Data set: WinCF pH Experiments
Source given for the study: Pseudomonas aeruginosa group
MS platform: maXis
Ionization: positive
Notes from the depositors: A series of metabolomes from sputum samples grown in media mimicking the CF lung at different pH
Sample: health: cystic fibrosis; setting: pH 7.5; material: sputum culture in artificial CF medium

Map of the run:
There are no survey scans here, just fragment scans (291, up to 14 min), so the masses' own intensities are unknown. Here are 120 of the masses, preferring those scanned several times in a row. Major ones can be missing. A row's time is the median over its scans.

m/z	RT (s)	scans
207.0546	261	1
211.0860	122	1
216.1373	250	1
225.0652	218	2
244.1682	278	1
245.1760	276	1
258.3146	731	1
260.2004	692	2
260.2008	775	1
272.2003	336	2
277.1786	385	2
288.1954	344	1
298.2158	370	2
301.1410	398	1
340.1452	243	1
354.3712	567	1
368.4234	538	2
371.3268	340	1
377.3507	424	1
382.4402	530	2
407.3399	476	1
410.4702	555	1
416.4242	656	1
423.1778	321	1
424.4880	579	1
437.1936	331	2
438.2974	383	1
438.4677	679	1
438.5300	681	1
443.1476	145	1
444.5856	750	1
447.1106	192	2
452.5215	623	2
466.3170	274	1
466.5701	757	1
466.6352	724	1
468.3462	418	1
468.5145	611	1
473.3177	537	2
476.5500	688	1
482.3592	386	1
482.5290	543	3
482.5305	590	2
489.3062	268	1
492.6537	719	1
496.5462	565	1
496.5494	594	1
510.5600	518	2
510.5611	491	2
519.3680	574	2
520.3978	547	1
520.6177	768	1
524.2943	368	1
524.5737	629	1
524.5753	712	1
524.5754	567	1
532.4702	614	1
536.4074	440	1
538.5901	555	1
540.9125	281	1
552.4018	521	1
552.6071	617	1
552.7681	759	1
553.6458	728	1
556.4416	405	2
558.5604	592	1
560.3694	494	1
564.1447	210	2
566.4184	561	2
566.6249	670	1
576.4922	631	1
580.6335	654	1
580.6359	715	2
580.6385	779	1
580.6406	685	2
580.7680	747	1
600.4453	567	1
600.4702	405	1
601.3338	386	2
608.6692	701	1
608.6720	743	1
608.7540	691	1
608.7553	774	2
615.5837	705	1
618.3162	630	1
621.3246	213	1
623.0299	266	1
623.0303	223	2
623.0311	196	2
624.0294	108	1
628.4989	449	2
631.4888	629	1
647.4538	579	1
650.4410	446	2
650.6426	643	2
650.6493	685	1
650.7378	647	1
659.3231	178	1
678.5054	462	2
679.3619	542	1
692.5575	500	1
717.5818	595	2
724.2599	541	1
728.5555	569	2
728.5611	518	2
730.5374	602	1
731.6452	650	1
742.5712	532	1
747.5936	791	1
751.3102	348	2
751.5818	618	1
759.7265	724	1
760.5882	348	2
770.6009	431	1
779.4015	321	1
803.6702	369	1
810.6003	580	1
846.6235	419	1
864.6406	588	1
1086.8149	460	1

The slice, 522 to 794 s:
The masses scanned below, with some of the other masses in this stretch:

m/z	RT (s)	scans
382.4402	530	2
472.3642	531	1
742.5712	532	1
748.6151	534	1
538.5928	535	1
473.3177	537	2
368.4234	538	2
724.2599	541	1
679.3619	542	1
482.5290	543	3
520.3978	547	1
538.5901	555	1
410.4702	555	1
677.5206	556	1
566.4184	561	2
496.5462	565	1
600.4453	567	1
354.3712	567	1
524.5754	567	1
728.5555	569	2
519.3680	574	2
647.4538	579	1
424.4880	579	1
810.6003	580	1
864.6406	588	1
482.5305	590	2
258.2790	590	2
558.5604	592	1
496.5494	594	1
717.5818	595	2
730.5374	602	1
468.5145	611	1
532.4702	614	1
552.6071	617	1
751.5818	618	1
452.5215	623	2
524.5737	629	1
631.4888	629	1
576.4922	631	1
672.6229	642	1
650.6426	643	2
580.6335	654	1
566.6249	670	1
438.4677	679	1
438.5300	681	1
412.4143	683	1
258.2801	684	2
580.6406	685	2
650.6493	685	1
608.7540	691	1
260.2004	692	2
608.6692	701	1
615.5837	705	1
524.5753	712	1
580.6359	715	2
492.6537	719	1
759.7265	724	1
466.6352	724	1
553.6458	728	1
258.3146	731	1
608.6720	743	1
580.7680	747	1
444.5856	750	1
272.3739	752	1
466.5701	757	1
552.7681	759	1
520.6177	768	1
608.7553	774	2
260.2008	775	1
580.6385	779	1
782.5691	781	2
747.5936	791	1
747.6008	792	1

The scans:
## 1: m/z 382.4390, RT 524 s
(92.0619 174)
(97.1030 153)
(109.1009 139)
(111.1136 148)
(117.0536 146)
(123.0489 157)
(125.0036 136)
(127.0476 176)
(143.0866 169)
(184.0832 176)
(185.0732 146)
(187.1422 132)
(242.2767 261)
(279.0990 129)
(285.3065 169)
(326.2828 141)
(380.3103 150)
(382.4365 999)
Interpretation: Small ions: 117.0536 C5H9O3+, 109.1009 C8H13+. Formula: undetermined. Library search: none.

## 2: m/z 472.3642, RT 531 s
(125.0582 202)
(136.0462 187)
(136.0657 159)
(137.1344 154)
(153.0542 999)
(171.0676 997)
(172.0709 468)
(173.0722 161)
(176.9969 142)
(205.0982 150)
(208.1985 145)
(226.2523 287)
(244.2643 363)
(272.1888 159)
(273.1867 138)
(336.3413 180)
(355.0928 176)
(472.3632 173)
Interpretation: Tentative composition C26H50NO6+. A better scan would help confirm this. Much of the strong signal is not assigned to this ion.

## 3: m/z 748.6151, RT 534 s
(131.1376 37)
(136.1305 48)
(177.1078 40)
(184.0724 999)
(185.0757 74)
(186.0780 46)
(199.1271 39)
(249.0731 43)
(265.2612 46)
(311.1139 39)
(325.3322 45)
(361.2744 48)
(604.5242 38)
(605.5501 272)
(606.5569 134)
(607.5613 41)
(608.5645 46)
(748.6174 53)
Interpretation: Ion C42H87NO7P+, likely [M+H]+ of C42H86NO7P; structure open. Confidence 0.90. Likely class: Glycerophospholipids.
Annotated peaks: 748.6174 C42H87NO7P+ (precursor) | 606.5569 C35H77NO4P+ (C7H10O3 lost) | 605.5501 C39H73O4+ | 361.2744 C23H37O3+ | 184.0724 C5H15NO4P+

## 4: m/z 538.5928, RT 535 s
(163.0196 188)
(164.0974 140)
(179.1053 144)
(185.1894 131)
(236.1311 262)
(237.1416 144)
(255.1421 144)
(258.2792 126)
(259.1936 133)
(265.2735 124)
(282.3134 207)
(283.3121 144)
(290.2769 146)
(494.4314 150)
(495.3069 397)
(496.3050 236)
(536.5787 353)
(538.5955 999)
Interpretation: Tentative composition C36H76NO+. A better scan would help confirm this. Much of the strong signal is not assigned to this ion.

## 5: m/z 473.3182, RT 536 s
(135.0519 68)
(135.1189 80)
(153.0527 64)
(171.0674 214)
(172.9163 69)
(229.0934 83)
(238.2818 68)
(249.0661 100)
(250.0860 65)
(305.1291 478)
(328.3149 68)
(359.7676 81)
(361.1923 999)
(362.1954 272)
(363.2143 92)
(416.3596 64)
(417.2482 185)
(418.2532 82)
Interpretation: Ion C29H46O3P+, likely [M+H]+ of C29H45O3P; structure open. Confidence 0.87. Likely class: Benzene and substituted derivatives. A better scan would help confirm this.
Annotated peaks: 361.1923 C21H30O3P+ (C8H16 lost) | 305.1291 C17H22O3P+ (C12H24 lost) | 249.0661 C13H14O3P+
Structure candidates for C29H45O3P [M+H]+, most likely first: CC(C)(C)c1ccc(OP(C)(=O)Oc2ccc(C(C)(C)C)cc2C(C)(C)C)c(C(C)(C)C)c1 0.22 | bis(2,4-ditert-butylphenyl) methyl phosphite, COP(Oc1ccc(C(C)(C)C)cc1C(C)(C)C)Oc1ccc(C(C)(C)C)cc1C(C)(C)C 0.12 | Cc1cc(C(C)(C)C)c(OP(O)Oc2ccc(C(C)(C)C)cc2C(C)(C)C)c(C(C)(C)C)c1 0.10 | other 0.56

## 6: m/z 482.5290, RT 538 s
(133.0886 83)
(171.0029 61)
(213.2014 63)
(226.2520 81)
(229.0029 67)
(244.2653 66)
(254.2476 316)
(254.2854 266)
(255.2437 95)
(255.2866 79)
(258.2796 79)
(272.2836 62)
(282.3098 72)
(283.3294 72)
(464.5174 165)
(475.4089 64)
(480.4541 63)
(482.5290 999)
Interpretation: Composition C32H68NO+; not identified further. A better scan would help confirm this.

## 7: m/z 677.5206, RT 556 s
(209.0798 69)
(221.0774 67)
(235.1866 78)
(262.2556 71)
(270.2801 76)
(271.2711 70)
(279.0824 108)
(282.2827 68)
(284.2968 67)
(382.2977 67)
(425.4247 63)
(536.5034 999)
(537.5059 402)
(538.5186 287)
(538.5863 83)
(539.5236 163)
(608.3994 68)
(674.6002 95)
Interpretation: Neutral losses: C2H8NO4P to 536.5034. Formula: undetermined. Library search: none.

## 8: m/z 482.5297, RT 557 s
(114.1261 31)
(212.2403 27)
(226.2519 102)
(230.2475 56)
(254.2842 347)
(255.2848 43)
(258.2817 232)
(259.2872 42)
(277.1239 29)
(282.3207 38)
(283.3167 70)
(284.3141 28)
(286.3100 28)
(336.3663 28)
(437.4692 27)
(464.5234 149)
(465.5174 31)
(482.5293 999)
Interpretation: Composition C32H68NO+; not identified further. A better scan would help confirm this.

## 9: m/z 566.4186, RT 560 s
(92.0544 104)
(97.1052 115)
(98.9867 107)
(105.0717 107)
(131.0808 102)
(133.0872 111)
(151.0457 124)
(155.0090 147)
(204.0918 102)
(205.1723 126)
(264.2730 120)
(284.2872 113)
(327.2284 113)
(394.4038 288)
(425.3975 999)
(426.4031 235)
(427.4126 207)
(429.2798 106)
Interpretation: LPE 24:0, C29H60NO7P, [M+H]+; lysophosphatidylethanolamine by its class-specific fragments.
Annotated peaks: 427.4126 C27H55O3+ (C2H6NO4P lost) | 425.3975 C27H53O3+ (C2H8NO4P lost) | 394.4038 C26H52NO+ (C3H9O6P lost) | 327.2284 C15H36O5P+

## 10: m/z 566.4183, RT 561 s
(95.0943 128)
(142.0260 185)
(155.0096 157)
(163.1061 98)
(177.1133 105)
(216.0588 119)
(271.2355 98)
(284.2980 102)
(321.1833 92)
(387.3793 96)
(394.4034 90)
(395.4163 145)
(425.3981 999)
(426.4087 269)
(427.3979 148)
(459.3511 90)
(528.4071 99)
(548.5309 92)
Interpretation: LPE 24:0, C29H60NO7P, [M+H]+; lysophosphatidylethanolamine by its class-specific fragments. The spectrum gives chain length, not branching or attachment site.
Annotated peaks: 425.3981 C27H53O3+ (C2H8NO4P lost) | 394.4034 C26H52NO+ (C3H9O6P lost) | 321.1833 C15H30O5P+ | 155.0096 C3H8O5P+ | 142.0260 C2H9NO4P+

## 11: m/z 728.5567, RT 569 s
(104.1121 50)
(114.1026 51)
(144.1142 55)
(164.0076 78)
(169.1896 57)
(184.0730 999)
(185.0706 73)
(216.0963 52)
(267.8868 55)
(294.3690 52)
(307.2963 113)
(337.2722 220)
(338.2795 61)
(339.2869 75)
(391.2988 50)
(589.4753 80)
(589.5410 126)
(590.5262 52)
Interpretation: Tentative composition C41H79NO7P+. Confidence 0.57.
Annotated peaks: 590.5262 C34H73NO4P+ (C7H6O3 lost) | 339.2869 C21H39O3+ | 338.2795 C17H41NO3P+ | 337.2722 C21H37O3+ | 184.0730 C5H15NO4P+

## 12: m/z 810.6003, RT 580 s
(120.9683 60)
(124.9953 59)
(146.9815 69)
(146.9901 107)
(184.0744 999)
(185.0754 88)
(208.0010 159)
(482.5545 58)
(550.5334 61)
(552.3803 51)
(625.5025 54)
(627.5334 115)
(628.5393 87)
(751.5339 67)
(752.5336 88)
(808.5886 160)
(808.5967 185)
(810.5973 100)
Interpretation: Probably PC 38:4, C46H84NO8P, as [M+H]+. Confidence 0.81.
Annotated peaks: 810.5973 C46H85NO8P+ (precursor) | 628.5393 C37H75NO4P+ (C9H10O4 lost) | 627.5334 C41H71O4+ (C5H14NO4P lost) | 552.3803 C31H55NO5P+ | 550.5334 C39H68N+ | 208.0010 C5H7NO6P+ | 120.9683 C2H2O4P+

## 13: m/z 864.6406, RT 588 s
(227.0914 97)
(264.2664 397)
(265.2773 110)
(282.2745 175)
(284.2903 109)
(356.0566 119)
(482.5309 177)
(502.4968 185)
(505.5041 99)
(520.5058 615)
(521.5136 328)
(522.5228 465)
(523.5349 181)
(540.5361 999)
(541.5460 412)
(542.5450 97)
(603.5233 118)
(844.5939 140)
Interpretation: Ion C46H90NO13+, likely [M+H]+ of C46H89NO13; structure open. Confidence 0.91. Likely class: Sphingolipids.
Annotated peaks: 540.5361 C34H70NO3+ | 522.5228 C34H68NO2+ | 520.5058 C34H66NO2+ | 502.4968 C34H64NO+ | 482.5309 C32H68NO+ | 227.0914 C11H15O5+

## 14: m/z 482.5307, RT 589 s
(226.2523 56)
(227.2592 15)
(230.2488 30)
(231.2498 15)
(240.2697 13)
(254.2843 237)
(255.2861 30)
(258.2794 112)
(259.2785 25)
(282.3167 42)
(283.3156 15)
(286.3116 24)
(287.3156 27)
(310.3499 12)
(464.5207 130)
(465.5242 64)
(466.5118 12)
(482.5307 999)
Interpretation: Composition C32H68NO+; not identified further. Confidence 0.93.
Annotated peaks: 482.5307 C32H68NO+ (precursor) | 464.5207 C32H66N+ (H2O lost) | 286.3116 C18H40NO+ (C14H28 lost) | 282.3167 C19H40N+ | 258.2794 C16H36NO+ | 254.2843 C17H36N+ | 240.2697 C16H34N+ | 230.2488 C14H32NO+ | 226.2523 C15H32N+

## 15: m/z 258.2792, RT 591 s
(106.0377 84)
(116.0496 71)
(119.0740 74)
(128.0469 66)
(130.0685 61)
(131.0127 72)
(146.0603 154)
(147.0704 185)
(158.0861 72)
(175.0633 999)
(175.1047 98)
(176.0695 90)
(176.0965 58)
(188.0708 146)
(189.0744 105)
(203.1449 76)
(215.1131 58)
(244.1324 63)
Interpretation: Tentative composition C16H36NO+. Much of the strong signal is not assigned to this ion.

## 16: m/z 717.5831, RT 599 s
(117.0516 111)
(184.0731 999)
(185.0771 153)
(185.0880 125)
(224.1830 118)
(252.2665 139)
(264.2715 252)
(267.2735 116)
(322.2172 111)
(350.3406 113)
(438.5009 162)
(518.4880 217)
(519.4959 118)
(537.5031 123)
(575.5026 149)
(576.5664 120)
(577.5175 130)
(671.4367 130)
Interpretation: Neutral losses: C2H8NO4P to 576.5664. Formula: undetermined. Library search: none.

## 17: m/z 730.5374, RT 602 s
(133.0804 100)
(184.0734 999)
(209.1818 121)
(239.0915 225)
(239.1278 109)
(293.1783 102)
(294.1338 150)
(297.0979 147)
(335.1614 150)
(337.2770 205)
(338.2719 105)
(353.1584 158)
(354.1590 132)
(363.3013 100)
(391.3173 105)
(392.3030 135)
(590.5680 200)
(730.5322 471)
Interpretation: Lipid: PC 32:2 (C40H76NO8P, [M+H]+).
Annotated peaks: 730.5322 C40H77NO8P+ (precursor) | 363.3013 C20H44O3P+ | 337.2770 C24H35N+• | 335.1614 C15H28O6P+ | 294.1338 C15H20NO5+ | 293.1783 C20H23NO+• | 239.1278 C13H19O4+ | 239.0915 C12H15O5+ | 184.0734 C5H15NO4P+

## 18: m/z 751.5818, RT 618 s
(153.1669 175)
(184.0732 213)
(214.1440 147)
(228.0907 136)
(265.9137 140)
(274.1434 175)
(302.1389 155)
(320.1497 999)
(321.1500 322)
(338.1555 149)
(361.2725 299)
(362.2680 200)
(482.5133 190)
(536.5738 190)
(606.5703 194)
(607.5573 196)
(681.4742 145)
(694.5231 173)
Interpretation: Candidate ion formulas, none certain: C43H79N2O8+, score 0.11. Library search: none.

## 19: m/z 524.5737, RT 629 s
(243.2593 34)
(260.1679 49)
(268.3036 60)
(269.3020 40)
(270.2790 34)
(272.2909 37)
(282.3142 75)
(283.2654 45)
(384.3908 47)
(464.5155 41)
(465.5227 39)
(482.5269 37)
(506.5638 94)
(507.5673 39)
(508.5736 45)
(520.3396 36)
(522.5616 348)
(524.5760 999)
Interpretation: Neutral losses: H2O to 506.5638, C3H6 to 482.5269. Candidate ion formulas, none certain: C35H74NO+, score 0.52. If C35H74NO+: assigned ions: 506.5638 C35H72N+, 482.5269 C32H68NO+, 464.5155 C32H66N+, 282.3142 C19H40N+, 270.2790 C17H36NO+. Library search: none.

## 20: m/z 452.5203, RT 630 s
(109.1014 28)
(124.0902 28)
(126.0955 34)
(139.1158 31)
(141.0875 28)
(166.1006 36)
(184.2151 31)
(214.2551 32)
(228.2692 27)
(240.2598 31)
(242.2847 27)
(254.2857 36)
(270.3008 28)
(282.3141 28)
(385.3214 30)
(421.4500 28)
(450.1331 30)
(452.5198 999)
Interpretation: Tentative composition C31H66N+. A better scan would help confirm this.

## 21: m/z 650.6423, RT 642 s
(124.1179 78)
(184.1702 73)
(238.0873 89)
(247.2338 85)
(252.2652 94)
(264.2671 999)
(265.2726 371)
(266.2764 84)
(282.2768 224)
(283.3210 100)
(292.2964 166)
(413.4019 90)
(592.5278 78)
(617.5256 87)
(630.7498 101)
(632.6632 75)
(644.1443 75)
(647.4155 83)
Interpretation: [M+H]+ of Cer 18:1;O2/24:0, C42H83NO3 (rule-based lipid annotation).
Annotated peaks: 264.2671 C18H34N+ | 184.1702 C11H22NO+

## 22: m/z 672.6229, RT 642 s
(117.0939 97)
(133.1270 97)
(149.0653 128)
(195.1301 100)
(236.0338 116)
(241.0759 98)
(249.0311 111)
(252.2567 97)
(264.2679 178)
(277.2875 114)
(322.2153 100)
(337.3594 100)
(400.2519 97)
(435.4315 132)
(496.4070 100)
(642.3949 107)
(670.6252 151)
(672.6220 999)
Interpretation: Elutes with scan 21, and together they fit one molecule, C42H83NO3, as [M+H]+ there and [M+Na]+ here. That would make the ion C42H83NNaO3+.

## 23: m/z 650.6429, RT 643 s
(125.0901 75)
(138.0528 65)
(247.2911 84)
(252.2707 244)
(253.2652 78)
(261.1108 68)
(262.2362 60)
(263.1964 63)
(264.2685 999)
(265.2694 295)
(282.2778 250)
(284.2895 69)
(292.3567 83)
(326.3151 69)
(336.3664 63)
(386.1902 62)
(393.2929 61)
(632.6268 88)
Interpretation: ceramide; Cer 18:1;O2/24:0; C42H83NO3; [M+H]+.
Annotated peaks: 282.2778 C18H36NO+ | 264.2685 C18H34N+ | 262.2362 C14H32NO3+

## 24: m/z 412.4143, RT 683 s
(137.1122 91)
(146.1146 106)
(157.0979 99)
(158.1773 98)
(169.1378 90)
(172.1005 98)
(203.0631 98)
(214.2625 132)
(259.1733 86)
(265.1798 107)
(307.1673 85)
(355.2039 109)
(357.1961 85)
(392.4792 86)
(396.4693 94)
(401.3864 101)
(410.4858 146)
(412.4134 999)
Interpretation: Tentative composition C26H54NO2+.

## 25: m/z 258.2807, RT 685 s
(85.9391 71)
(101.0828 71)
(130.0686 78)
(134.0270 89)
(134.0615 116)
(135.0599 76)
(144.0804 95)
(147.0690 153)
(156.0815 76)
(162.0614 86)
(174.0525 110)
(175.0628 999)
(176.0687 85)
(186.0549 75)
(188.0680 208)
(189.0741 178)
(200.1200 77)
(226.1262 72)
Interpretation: Formula: undetermined. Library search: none.

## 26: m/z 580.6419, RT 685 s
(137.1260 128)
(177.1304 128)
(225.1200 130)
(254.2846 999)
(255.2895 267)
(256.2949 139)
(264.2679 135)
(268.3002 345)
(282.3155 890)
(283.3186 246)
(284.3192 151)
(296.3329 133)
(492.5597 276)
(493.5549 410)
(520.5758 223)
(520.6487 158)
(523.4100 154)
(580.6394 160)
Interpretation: Composition C39H82NO+; not identified further. A better scan would help confirm this.

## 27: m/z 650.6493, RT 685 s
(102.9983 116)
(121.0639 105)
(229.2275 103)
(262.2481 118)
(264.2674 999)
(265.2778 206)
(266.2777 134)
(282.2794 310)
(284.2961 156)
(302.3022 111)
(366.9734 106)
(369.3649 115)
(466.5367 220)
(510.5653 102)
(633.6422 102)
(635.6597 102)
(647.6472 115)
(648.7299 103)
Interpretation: Ion C42H84NO3+, likely [M+H]+ of C42H83NO3; structure open. A better scan would help confirm this. Confidence 0.77.
Annotated peaks: 466.5367 C32H68N+ (C10H16O3 lost) | 284.2961 C18H38NO+ | 282.2794 C18H36NO+ | 264.2674 C18H34N+ | 121.0639 C8H9O+

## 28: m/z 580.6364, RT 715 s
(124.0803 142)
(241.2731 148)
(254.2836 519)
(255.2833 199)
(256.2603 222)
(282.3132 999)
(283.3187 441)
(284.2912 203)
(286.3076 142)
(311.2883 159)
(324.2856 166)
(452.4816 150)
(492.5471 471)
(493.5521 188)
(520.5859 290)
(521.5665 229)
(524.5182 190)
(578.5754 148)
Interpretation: Tentative composition C39H82NO+. A better scan would help confirm this. Much of the strong signal is not assigned to this ion.

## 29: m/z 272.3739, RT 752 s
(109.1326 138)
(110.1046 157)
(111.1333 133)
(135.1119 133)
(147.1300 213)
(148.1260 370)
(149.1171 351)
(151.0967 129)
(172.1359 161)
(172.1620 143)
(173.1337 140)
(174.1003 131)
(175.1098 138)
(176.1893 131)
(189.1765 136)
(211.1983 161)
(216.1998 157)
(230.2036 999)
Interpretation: Formula: undetermined. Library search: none.

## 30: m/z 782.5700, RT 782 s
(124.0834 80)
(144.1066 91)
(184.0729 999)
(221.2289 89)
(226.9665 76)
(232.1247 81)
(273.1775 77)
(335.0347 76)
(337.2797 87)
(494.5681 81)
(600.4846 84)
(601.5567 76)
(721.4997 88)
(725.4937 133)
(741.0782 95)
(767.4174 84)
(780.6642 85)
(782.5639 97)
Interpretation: Ion C44H81NO8P+, likely [M+H]+ of C44H80NO8P; structure open. Confidence 0.90. Likely class: Glycerophospholipids.
Annotated peaks: 782.5639 C44H81NO8P+ (precursor) | 725.4937 C40H72NO8P+• | 601.5567 C40H73O3+ (C4H8NO5P lost) | 494.5681 C34H72N+ | 184.0729 C5H15NO4P+

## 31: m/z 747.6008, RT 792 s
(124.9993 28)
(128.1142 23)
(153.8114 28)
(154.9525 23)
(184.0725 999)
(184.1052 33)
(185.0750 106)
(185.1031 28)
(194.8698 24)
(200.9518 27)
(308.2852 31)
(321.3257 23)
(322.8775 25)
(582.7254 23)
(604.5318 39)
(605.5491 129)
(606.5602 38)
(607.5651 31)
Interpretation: Tentative composition C41H84N2O7P+. A better scan would help confirm this. Confidence 0.64.
Annotated peaks: 184.0725 C5H15NO4P+

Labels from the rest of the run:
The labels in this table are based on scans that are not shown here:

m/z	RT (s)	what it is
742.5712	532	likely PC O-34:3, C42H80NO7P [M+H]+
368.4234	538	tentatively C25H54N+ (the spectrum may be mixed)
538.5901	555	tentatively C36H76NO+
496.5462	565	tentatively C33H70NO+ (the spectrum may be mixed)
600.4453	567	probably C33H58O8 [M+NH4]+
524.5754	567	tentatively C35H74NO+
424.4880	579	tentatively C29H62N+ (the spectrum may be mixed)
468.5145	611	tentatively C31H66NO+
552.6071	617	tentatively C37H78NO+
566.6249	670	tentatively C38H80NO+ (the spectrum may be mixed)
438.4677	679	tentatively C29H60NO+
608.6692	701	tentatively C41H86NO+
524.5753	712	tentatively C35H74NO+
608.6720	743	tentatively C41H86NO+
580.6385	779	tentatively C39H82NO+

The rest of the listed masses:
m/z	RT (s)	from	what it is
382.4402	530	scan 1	unlabelled
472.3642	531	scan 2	tentatively C26H50NO6+ (the spectrum may be mixed)
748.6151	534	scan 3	probably C42H86NO7P [M+H]+
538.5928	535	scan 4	tentatively C36H76NO+ (the spectrum may be mixed)
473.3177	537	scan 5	probably C29H45O3P [M+H]+
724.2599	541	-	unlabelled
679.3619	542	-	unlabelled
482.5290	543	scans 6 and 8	probably C32H68NO+
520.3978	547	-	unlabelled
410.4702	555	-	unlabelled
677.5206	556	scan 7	unlabelled
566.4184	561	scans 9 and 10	LPE 24:0, C29H60NO7P [M+H]+
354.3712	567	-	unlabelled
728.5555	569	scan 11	tentatively C41H79NO7P+
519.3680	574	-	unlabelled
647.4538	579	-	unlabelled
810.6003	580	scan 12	likely PC 38:4, C46H84NO8P [M+H]+
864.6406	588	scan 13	probably C46H89NO13 [M+H]+
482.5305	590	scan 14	C32H68NO+
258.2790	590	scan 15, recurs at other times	tentatively C16H36NO+ (the spectrum may be mixed) (perhaps background, or a peak's tail)
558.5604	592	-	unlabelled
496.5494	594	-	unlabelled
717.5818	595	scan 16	unlabelled
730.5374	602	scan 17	PC 32:2, C40H76NO8P [M+H]+
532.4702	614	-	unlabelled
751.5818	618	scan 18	unlabelled
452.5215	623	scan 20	tentatively C31H66N+
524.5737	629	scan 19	unlabelled
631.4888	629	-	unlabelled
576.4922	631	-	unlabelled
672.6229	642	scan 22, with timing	probably [M+Na]+ of the molecule that gives 650.6426 (Cer 18:1;O2/24:0)
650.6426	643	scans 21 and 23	Cer 18:1;O2/24:0, C42H83NO3 [M+H]+
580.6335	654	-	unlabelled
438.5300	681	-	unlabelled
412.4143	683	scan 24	tentatively C26H54NO2+
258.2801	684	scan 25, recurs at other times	unlabelled (perhaps background, or a peak's tail)
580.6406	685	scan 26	probably C39H82NO+
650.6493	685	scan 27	probably C42H83NO3 [M+H]+
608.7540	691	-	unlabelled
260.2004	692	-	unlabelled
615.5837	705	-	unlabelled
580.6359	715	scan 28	tentatively C39H82NO+ (the spectrum may be mixed)
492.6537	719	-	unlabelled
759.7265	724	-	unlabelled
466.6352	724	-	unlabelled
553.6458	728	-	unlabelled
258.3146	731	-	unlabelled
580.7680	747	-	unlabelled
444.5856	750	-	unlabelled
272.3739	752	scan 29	unlabelled
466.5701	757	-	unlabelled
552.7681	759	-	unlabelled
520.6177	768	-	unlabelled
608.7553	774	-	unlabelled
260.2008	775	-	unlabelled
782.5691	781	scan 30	probably C44H80NO8P [M+H]+
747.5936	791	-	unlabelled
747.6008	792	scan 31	tentatively C41H84N2O7P+

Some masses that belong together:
- At 643 s, 2 masses probably come from one molecule, Cer 18:1;O2/24:0 (C42H83NO3): 650.6426 [M+H]+ and 672.6229 [M+Na]+.